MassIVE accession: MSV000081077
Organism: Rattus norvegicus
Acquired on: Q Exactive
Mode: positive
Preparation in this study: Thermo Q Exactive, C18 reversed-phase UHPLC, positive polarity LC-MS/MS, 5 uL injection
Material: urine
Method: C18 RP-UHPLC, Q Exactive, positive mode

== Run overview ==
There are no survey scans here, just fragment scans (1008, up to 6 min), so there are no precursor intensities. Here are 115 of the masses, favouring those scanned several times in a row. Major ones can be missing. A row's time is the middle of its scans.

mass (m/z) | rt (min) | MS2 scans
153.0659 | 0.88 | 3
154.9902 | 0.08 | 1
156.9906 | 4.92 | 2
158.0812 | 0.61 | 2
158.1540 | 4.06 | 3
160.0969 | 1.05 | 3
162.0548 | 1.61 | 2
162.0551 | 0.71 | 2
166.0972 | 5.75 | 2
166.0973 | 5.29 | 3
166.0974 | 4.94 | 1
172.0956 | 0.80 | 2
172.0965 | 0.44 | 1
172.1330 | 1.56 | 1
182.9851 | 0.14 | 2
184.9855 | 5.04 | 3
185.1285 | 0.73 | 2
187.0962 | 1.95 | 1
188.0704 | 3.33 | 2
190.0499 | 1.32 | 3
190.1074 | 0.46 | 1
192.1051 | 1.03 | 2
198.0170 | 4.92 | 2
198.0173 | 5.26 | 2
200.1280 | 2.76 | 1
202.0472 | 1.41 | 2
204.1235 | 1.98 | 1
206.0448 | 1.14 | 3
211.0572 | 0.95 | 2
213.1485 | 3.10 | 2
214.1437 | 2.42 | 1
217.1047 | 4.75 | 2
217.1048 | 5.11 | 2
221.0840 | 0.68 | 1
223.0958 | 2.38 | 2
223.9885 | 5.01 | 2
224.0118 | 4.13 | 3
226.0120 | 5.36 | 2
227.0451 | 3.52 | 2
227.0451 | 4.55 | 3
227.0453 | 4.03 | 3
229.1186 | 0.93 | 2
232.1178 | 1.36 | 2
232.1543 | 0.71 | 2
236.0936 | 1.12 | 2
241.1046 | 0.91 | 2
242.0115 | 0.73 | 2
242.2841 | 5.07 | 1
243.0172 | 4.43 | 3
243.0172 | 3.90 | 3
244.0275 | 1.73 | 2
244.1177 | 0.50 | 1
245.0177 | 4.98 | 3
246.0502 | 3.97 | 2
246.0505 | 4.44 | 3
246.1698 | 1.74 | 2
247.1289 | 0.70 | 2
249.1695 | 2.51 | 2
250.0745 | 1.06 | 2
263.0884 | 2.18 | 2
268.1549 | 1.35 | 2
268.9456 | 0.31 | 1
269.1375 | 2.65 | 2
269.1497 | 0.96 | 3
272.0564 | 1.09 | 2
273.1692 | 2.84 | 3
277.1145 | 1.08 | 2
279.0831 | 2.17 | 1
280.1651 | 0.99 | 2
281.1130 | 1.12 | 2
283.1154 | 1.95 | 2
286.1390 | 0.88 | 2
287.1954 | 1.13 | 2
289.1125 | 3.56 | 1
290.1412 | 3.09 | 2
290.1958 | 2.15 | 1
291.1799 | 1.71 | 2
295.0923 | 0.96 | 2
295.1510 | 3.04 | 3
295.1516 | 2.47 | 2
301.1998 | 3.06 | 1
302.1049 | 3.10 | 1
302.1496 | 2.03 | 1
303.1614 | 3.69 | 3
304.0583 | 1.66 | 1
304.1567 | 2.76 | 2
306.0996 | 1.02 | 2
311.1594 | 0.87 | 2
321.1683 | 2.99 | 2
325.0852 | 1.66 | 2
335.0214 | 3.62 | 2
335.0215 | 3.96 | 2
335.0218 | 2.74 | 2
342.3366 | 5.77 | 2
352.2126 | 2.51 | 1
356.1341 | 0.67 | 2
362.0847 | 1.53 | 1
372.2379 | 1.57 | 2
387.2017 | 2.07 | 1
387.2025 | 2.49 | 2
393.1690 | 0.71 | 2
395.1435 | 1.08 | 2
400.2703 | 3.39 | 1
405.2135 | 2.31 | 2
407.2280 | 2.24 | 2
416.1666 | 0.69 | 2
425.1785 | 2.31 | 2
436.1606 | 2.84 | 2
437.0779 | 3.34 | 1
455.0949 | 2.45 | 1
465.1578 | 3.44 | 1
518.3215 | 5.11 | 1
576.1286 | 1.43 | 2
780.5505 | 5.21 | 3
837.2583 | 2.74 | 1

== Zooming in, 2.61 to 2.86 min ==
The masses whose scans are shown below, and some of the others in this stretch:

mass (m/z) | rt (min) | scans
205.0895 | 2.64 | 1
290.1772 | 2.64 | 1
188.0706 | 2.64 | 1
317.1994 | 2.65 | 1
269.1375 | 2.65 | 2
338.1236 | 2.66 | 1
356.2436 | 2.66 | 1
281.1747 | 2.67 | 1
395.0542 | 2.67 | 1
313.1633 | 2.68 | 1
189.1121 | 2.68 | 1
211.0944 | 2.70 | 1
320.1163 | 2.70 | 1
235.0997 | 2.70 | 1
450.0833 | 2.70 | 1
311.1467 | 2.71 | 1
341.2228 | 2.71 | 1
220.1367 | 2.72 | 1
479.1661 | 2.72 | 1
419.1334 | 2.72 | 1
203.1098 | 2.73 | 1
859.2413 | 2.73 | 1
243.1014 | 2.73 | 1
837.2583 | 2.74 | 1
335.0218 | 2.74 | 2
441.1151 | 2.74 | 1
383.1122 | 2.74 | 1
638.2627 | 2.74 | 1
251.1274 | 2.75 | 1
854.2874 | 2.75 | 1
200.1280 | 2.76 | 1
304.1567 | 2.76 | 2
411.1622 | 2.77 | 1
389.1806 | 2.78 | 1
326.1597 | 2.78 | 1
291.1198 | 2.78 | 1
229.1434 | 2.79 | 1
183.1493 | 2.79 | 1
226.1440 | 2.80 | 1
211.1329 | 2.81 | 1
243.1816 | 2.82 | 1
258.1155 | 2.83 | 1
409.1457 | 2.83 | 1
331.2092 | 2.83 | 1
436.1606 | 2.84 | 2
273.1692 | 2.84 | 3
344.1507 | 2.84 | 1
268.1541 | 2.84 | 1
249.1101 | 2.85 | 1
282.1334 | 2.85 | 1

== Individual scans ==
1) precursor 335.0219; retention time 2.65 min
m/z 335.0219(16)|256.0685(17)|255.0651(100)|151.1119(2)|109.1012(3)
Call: C15H11O7S+; most likely C15H10O7S as [M+H]+. No structure assigned.
Candidates for C15H10O7S [M+H]+, with the chance of each: Daidzein 4'-sulfate, O=c1c(-c2ccc(OS(=O)(=O)O)cc2)coc2cc(O)ccc12 19%; [3-(4-hydroxyphenyl)-4-oxochromen-7-yl] hydrogen sulfate, O=c1c(-c2ccc(O)cc2)coc2cc(OS(=O)(=O)O)ccc12 6%; other 75%
Peaks: 255.0651: C15H11O4+ (loss of SO3); 335.0219: precursor

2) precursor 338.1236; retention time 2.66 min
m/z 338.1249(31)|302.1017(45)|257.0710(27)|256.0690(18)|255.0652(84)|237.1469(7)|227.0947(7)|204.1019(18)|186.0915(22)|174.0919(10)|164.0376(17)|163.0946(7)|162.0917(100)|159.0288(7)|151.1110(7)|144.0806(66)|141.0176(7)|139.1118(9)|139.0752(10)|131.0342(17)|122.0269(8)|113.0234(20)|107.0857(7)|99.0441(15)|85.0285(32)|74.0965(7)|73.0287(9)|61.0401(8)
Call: Composition C16H20NO7+; not identified further.
Peaks: 73.0287: C3H5O2+; 74.0965: C4H12N+; 85.0285: C4H5O2+; 99.0441: C5H7O2+; 107.0857: C8H11+; 113.0234: C5H5O3+; 131.0342: C5H7O4+; 139.0752: C8H11O2+ (loss of C8H9NO5); 139.1118: C9H15O+ (loss of C7H5NO6); 141.0176: C6H5O4+ (loss of C10H15NO3); 144.0806: C10H10N+ (loss of C6H10O7); 151.1110: C10H15O+ (loss of C6H5NO6); 159.0288: C6H7O5+ (loss of C10H13NO2); 162.0917: C10H12NO+ (loss of C6H8O6); 174.0919: C11H12NO+ (loss of C5H8O6); 186.0915: C12H12NO+ (loss of C4H8O6); 204.1019: C12H14NO2+ (loss of C4H6O5); 255.0652: C15H11O4+; 302.1017: C16H16NO5+ (loss of 2 H2O); 338.1249: precursor

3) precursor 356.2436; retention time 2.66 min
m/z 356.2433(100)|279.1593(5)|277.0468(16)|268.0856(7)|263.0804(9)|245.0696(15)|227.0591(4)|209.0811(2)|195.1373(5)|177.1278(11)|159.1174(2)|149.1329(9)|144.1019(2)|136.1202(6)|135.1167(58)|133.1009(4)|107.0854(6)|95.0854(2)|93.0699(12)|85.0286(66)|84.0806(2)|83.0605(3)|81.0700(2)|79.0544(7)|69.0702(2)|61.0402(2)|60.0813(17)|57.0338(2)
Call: Fragments are those of a acylcarnitine. Mass fits CAR 12:2;O, C19H33NO5, as [M+H]+. Only the carbons, unsaturation and extra oxygens of the chain are known.
Peaks: 60.0813: C3H10N+; 79.0544: C6H7+; 85.0286: C4H5O2+; 93.0699: C7H9+; 107.0854: C8H11+; 133.1009: C10H13+; 135.1167: C10H15+; 149.1329: C11H17+; 177.1278: C12H17O+ (loss of C7H17NO4); 195.1373: C12H19O2+ (loss of C7H15NO3); 279.1593: C16H23O4+; 356.2433: precursor

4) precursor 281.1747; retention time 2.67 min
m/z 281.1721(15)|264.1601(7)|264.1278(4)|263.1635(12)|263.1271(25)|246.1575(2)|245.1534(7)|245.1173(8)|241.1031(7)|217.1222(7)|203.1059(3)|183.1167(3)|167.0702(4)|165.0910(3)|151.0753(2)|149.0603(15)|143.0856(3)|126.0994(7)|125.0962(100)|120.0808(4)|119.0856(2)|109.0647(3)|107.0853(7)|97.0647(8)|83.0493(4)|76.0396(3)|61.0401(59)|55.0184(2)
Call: Ion formula probably C16H25O4+.
Peaks: 97.0647: C6H9O+ (loss of C10H16O3); 107.0853: C8H11+ (loss of C8H14O4); 125.0962: C8H13O+ (loss of C8H12O3); 149.0603: C9H9O2+ (loss of C7H16O2); 167.0702: C9H11O3+ (loss of C7H14O); 217.1222: C14H17O2+; 245.1534: C16H21O2+ (loss of 2 H2O); 263.1635: C16H23O3+ (loss of H2O); 281.1721: precursor

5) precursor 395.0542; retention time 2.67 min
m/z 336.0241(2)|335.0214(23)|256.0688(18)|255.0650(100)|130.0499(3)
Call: Tentative formulas, best first: C16H15N2O8S+, score 0.88. If right, neutral C16H14N2O8S, [M+H]+. If C16H15N2O8S+: fragment formulas: 335.0214 C15H11O7S+, 255.0650 C15H11O4+.

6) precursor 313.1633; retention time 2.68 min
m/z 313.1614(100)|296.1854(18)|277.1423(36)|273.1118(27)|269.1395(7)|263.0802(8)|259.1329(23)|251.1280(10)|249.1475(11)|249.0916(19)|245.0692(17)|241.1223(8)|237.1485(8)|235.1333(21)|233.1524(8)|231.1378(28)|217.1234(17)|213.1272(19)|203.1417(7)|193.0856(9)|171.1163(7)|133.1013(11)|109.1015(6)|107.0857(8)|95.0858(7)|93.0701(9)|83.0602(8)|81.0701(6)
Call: Neutral losses: 2 H2O to 277.1423, CH2O2 + H2O to 249.1475. Small ions: 171.1163 C13H15+, 133.1013 C10H13+, 109.1015 C8H13+, 107.0857 C8H11+, 95.0858 C7H11+, 93.0701 C7H9+, 83.0602 C4H7N2+, 81.0701 C6H9+.

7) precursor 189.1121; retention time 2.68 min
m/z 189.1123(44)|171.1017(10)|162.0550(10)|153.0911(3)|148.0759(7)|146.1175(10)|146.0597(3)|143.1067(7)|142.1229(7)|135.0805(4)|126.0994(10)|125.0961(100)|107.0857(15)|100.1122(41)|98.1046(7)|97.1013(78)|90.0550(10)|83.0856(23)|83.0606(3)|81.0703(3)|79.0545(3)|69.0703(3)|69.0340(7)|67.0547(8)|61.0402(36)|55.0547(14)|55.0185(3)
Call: C9H17O4+; most likely C9H16O4 as [M+H]+. No structure assigned. Likely class: Fatty Acyls.
Candidates for C9H16O4 [M+H]+, with the chance of each: Azelaic acid, O=C(O)CCCCCCCC(=O)O 49%; 3-ethylheptanedioic acid, CCC(CCCC(=O)O)CC(=O)O 3%; 3,4-dimethylheptanedioic acid, CC(CCC(=O)O)C(C)CC(=O)O 3%; other 45%
Peaks: 55.0547: C4H7+ (loss of C5H10O4); 67.0547: C5H7+ (loss of C4H10O4); 69.0340: C4H5O+ (loss of C5H12O3); 83.0856: C6H11+ (loss of C3H6O4); 97.1013: C7H13+ (loss of C2H4O4); 107.0857: C8H11+; 125.0961: C8H13O+ (loss of CH2O2 + H2O); 143.1067: C8H15O2+ (loss of CH2O2); 171.1017: C9H15O3+ (loss of H2O); 189.1123: precursor

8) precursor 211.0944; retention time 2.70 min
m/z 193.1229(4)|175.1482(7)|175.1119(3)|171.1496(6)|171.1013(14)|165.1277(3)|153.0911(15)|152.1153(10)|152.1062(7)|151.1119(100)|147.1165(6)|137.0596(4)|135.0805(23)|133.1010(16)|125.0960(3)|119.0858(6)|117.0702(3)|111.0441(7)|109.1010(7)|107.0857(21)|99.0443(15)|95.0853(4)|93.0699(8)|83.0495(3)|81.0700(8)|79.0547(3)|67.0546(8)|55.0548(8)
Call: Appears at about the same time as scan 7, and together they fit one molecule, C9H16O4, as [M+H]+ there and [M+Na]+ here. The ion is then C9H16NaO4+.

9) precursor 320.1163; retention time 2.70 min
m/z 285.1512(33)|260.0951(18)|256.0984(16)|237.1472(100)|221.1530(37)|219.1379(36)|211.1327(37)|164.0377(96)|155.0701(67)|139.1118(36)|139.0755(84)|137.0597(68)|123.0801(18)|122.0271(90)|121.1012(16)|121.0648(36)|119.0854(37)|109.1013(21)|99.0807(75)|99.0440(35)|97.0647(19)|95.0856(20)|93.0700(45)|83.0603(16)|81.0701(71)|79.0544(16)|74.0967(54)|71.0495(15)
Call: Neutral losses: C2H4O2 to 260.0951. Small ions: 155.0701 C8H11O3+, 139.1118 C9H15O+, 121.1012 C9H13+, 121.0648 C8H9O+, 119.0854 C9H11+, 109.1013 C8H13+, 99.0807 C6H11O+, 99.0440 C5H7O2+, 97.0647 C6H9O+, 95.0856 C7H11+, 93.0700 C7H9+, 83.0603 C4H7N2+, 81.0701 C6H9+, 79.0544 C6H7+, 74.0967 C4H12N+, 71.0495 C4H7O+.

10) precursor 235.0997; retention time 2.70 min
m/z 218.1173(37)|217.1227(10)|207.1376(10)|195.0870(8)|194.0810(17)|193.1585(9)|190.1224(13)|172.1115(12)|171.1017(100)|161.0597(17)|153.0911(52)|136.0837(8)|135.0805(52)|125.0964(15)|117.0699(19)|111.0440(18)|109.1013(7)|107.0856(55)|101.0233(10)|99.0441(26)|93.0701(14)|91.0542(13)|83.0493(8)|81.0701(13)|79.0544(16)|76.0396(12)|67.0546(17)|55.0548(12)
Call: Small ions: 172.1115 C12H14N+, 171.1017 C9H15O3+, 125.0964 C8H13O+, 117.0699 C9H9+, 109.1013 C8H13+, 107.0856 C8H11+, 101.0233 C4H5O3+, 99.0441 C5H7O2+, 93.0701 C7H9+, 91.0542 C7H7+, 83.0493 C5H7O+, 81.0701 C6H9+, 79.0544 C6H7+, 76.0396 C2H6NO2+, 67.0546 C5H7+, 55.0548 C4H7+.

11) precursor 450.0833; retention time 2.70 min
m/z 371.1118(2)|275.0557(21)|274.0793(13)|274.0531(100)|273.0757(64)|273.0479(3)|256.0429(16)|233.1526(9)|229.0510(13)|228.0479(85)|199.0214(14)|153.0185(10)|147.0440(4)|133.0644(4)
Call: Tentative formulas, best first: C18H21NNaO9S+, score 0.17.

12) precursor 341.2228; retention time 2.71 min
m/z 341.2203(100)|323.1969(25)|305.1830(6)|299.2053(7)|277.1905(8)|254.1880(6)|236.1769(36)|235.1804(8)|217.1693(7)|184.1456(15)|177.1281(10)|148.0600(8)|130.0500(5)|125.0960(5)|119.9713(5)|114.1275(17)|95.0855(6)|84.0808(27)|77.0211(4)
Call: Small ions: 130.0500 C5H8NO3+, 125.0960 C8H13O+, 114.1275 C7H16N+, 95.0855 C7H11+, 84.0808 C5H10N+. Often a marker: 84.0808 (lysine or pipecolate immonium); isomers are possible.

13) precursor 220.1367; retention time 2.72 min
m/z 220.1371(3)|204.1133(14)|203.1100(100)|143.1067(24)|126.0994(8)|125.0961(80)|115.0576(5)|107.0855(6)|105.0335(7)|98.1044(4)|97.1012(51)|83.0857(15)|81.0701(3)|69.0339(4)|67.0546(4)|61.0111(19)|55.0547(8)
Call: Composition C10H22NO2S+; not identified further.
Peaks: 55.0547: C4H7+ (loss of C6H15NO2S); 61.0111: C2H5S+ (loss of C8H17NO2); 83.0857: C6H11+ (loss of C4H11NO2S); 97.1012: C7H13+ (loss of C3H9NO2S); 107.0855: C8H11+; 115.0576: C6H11S+ (loss of C4H11NO2); 125.0961: C8H13O+; 143.1067: C8H15O2+ (loss of C2H7NS); 203.1100: C10H19O2S+ (loss of NH3); 220.1371: precursor

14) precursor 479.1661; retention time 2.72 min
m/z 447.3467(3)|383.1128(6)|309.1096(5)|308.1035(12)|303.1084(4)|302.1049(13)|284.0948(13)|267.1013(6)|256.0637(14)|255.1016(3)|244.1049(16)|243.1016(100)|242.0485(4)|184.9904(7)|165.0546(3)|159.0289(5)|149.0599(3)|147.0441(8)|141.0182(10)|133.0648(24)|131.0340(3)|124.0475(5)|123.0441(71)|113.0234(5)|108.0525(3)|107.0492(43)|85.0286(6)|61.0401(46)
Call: Tentative formulas, best first: C22H27N2O10+, score 0.64. If right, neutral C22H26N2O10, [M+H]+. If C22H27N2O10+: peaks explained: 383.1128 C21H19O7+, 267.1013 C17H15O3+, 243.1016 C15H15O3+, 159.0289 C6H7O5+, 147.0441 C9H7O2+, 141.0182 C6H5O4+, 133.0648 C9H9O+, 123.0441 C7H7O2+, 113.0234 C5H5O3+, 107.0492 C7H7O+, 85.0286 C4H5O2+.

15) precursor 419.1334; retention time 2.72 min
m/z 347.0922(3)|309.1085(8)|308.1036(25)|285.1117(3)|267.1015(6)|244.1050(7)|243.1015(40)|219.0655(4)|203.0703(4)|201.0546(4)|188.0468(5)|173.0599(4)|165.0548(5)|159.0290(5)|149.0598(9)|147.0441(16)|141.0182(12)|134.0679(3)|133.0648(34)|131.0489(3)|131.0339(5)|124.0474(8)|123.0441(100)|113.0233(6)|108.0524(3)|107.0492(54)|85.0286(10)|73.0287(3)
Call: C21H23O9+; most likely C21H22O9 as [M+H]+. No structure assigned.
Candidates for C21H22O9 [M+H]+, with the chance of each: Equol 7-O-glucuronide, O=C(O)C1OC(Oc2ccc3c(c2)OCC(c2ccc(O)cc2)C3)C(O)C(O)C1O 48%; Equol 4'-O-glucuronide, O=C(O)C1OC(Oc2ccc(C3COc4cc(O)ccc4C3)cc2)C(O)C(O)C1O 11%; other 41%
Peaks: 85.0286: C4H5O2+; 107.0492: C7H7O+; 113.0233: C5H5O3+; 123.0441: C7H7O2+; 131.0339: C5H7O4+; 133.0648: C9H9O+; 141.0182: C6H5O4+; 147.0441: C9H7O2+; 149.0598: C9H9O2+; 159.0290: C6H7O5+; 165.0548: C9H9O3+; 203.0703: C12H11O3+; 243.1015: C15H15O3+ (loss of C6H8O6); 267.1015: C17H15O3+ (loss of C4H8O6); 308.1036: C19H16O4+•

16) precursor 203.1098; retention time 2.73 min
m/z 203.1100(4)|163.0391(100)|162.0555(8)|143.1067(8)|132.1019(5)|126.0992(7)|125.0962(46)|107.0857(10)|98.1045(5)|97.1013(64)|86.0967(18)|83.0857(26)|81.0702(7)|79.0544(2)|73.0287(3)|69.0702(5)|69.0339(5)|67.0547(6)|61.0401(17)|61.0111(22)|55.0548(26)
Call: Small ions: 143.1067 C8H15O2+, 125.0962 C8H13O+, 97.1013 C7H13+, 83.0857 C6H11+, 81.0702 C6H9+, 69.0702 C5H9+, 69.0339 C4H5O+, 67.0547 C5H7+, 55.0548 C4H7+.

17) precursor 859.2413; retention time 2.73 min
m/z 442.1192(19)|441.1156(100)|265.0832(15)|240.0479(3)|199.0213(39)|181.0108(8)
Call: Elutes with scan 15, and together they fit one molecule, C21H22O9, as [M+H]+ there and [2M+Na]+ here. The ion is then C42H44NaO18+.
Peaks: 181.0108: C6H6NaO5+; 199.0213: C6H8NaO6+; 265.0832: C15H14NaO3+; 441.1156: C21H22NaO9+

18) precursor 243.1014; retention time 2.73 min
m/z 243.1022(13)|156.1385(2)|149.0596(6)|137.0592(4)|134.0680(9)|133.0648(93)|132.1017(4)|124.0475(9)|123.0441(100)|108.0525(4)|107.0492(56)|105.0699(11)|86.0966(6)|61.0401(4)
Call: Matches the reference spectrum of Equol. Formula C15H14O3, ion [M+H]+, structure Oc1ccc(C2COc3cc(O)ccc3C2)cc1.
Peaks: 105.0699: C8H9+ (loss of C7H6O3); 107.0492: C7H7O+ hydroxybenzyl; 123.0441: C7H7O2+ (loss of C8H8O); 133.0648: C9H9O+ (loss of C6H6O2); 137.0592: C8H9O2+ (loss of C7H6O); 149.0596: C9H9O2+ (loss of C6H6O); 243.1022: precursor

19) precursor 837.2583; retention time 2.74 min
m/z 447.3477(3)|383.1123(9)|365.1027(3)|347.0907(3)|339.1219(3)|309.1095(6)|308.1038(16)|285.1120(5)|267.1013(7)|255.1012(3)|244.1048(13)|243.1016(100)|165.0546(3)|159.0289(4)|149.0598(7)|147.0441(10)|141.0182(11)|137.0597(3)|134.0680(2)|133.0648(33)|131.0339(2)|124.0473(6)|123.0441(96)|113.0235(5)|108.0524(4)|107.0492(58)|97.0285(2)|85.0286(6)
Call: Elutes with scan 15, and the two masses fit one molecule, C21H22O9, as [M+H]+ there and [2M+H]+ here. That would make the ion C42H45O18+.
Peaks: 85.0286: C4H5O2+; 107.0492: C7H7O+; 113.0235: C5H5O3+; 123.0441: C7H7O2+; 133.0648: C9H9O+; 141.0182: C6H5O4+; 147.0441: C9H7O2+; 149.0598: C9H9O2+; 159.0289: C6H7O5+; 243.1016: C15H15O3+; 267.1013: C17H15O3+; 285.1120: C17H17O4+; 308.1038: C19H16O4+•; 383.1123: C21H19O7+

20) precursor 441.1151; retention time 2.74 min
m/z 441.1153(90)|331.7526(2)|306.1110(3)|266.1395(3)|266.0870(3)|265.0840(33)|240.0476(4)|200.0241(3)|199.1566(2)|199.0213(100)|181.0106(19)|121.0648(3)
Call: Comes out with scan 15, and the two masses fit one molecule, C21H22O9, as [M+H]+ there and [M+Na]+ here. The ion is then C21H22NaO9+.
Candidates for C21H22O9 [M+Na]+, with the chance of each: Equol 4'-O-glucuronide, O=C(O)C1OC(Oc2ccc(C3COc4cc(O)ccc4C3)cc2)C(O)C(O)C1O 12%; Equol 7-O-glucuronide, O=C(O)C1OC(Oc2ccc3c(c2)OCC(c2ccc(O)cc2)C3)C(O)C(O)C1O 10%; other 78%
Peaks: 181.0106: C6H6NaO5+; 199.0213: C6H8NaO6+; 265.0840: C15H14NaO3+ (loss of C6H8O6); 441.1153: precursor

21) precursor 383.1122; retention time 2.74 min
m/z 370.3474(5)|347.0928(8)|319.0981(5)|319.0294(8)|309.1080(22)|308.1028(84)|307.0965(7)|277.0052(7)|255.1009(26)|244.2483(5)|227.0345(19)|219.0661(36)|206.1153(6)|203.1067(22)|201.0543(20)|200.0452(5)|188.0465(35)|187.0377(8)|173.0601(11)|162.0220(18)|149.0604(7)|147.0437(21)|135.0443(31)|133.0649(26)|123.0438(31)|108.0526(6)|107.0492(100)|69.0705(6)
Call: Elutes with scan 15, and the two masses fit one molecule, C21H22O9, as [M+H]+ there and [M+H-2H2O]+ here. The ion is then C21H19O7+.
Peaks: 69.0705: C5H9+; 107.0492: C7H7O+; 123.0438: C7H7O2+; 133.0649: C9H9O+; 135.0443: C8H7O2+; 147.0437: C9H7O2+; 149.0604: C9H9O2+; 173.0601: C11H9O2+; 188.0465: C11H8O3+•; 201.0543: C12H9O3+ (loss of C9H10O4); 203.1067: C13H15O2+ (loss of C8H4O5); 219.0661: C12H11O4+ (loss of C9H8O3); 227.0345: C13H7O4+ (loss of C8H12O3); 255.1009: C16H15O3+ (loss of C5H4O4); 307.0965: C19H15O4+ (loss of C2H4O3); 347.0928: C21H15O5+ (loss of 2 H2O)

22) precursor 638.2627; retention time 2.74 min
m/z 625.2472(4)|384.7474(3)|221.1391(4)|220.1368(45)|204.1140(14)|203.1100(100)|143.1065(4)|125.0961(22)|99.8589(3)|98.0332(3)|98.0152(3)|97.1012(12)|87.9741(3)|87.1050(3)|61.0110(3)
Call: Small ions: 125.0961 C8H13O+, 97.1012 C7H13+. Tentative formulas, best first: C31H44NO11S+, score 0.50.

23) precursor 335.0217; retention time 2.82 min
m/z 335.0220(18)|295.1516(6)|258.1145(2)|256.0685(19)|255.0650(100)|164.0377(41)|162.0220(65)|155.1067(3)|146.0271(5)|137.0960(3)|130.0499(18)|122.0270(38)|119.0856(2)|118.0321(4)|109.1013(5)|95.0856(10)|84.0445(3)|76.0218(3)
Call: Composition C15H11O7S+; not identified further. A better scan would help confirm this. Some main peaks are unassigned, so the spectrum may be mixed.

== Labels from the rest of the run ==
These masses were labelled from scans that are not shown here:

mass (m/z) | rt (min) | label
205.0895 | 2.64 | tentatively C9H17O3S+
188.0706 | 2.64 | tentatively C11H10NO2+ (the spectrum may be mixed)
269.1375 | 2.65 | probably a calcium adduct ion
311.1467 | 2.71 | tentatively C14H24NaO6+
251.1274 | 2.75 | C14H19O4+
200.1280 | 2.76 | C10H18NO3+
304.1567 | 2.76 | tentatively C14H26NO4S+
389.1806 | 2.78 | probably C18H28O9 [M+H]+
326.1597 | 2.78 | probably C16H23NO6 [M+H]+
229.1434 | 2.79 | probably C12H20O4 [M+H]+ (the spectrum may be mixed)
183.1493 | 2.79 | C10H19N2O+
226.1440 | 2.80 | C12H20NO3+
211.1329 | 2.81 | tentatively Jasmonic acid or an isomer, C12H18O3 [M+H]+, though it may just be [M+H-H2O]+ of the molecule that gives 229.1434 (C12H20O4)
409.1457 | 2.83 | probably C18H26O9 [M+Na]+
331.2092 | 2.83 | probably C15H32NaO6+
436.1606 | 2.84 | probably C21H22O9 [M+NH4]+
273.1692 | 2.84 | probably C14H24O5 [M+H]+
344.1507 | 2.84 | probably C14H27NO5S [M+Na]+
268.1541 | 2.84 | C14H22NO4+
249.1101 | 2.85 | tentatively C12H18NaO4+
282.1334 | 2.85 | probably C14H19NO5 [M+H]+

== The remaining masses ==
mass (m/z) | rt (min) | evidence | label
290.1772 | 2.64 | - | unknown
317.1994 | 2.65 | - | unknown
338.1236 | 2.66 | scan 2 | C16H20NO7+
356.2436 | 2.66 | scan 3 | CAR 12:2;O, C19H33NO5 [M+H]+
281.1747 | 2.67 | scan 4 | tentatively C16H25O4+
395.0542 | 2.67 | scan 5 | unknown
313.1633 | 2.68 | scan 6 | unknown
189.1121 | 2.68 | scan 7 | probably C9H16O4 [M+H]+
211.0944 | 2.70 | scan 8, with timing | probably [M+Na]+ of the molecule that gives 189.1121 (C9H16O4)
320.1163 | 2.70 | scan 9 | unknown
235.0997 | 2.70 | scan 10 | unknown
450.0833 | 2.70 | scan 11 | unknown
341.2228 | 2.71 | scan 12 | unknown
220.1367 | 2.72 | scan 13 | C10H22NO2S+
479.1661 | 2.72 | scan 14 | unknown
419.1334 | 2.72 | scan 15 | probably C21H22O9 [M+H]+
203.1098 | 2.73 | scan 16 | unknown
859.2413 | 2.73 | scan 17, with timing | probably [2M+Na]+ of the molecule that gives 419.1334 (C21H22O9)
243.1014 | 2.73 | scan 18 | putatively Equol, C15H14O3 [M+H]+
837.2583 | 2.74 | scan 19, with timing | probably [2M+H]+ of the molecule that gives 419.1334 (C21H22O9)
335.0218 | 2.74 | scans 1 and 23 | probably C15H10O7S [M+H]+
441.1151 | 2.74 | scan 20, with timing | probably [M+Na]+ of the molecule that gives 419.1334 (C21H22O9)
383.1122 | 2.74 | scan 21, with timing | probably [M+H-2H2O]+ of the molecule that gives 419.1334 (C21H22O9)
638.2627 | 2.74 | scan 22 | unknown
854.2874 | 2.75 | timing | probably [2M+NH4]+ of the molecule that gives 419.1334 (C21H22O9)
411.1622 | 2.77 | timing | probably [M+Na]+ of the molecule that gives 389.1806 (C18H28O9)
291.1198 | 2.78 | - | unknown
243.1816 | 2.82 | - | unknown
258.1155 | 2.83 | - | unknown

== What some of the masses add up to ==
- At 2.68 min, 2 masses probably come from one molecule, C9H16O4: 189.1121 [M+H]+ and 211.0944 [M+Na]+.
- At 2.72 min, 6 masses probably come from one molecule, C21H22O9: 419.1334 [M+H]+, 441.1151 [M+Na]+, 383.1122 [M+H-2H2O]+, 837.2583 [2M+H]+, 859.2413 [2M+Na]+ and 854.2874 [2M+NH4]+.
- At 2.78 min, 2 masses probably come from one molecule, C18H28O9: 389.1806 [M+H]+ and 411.1622 [M+Na]+.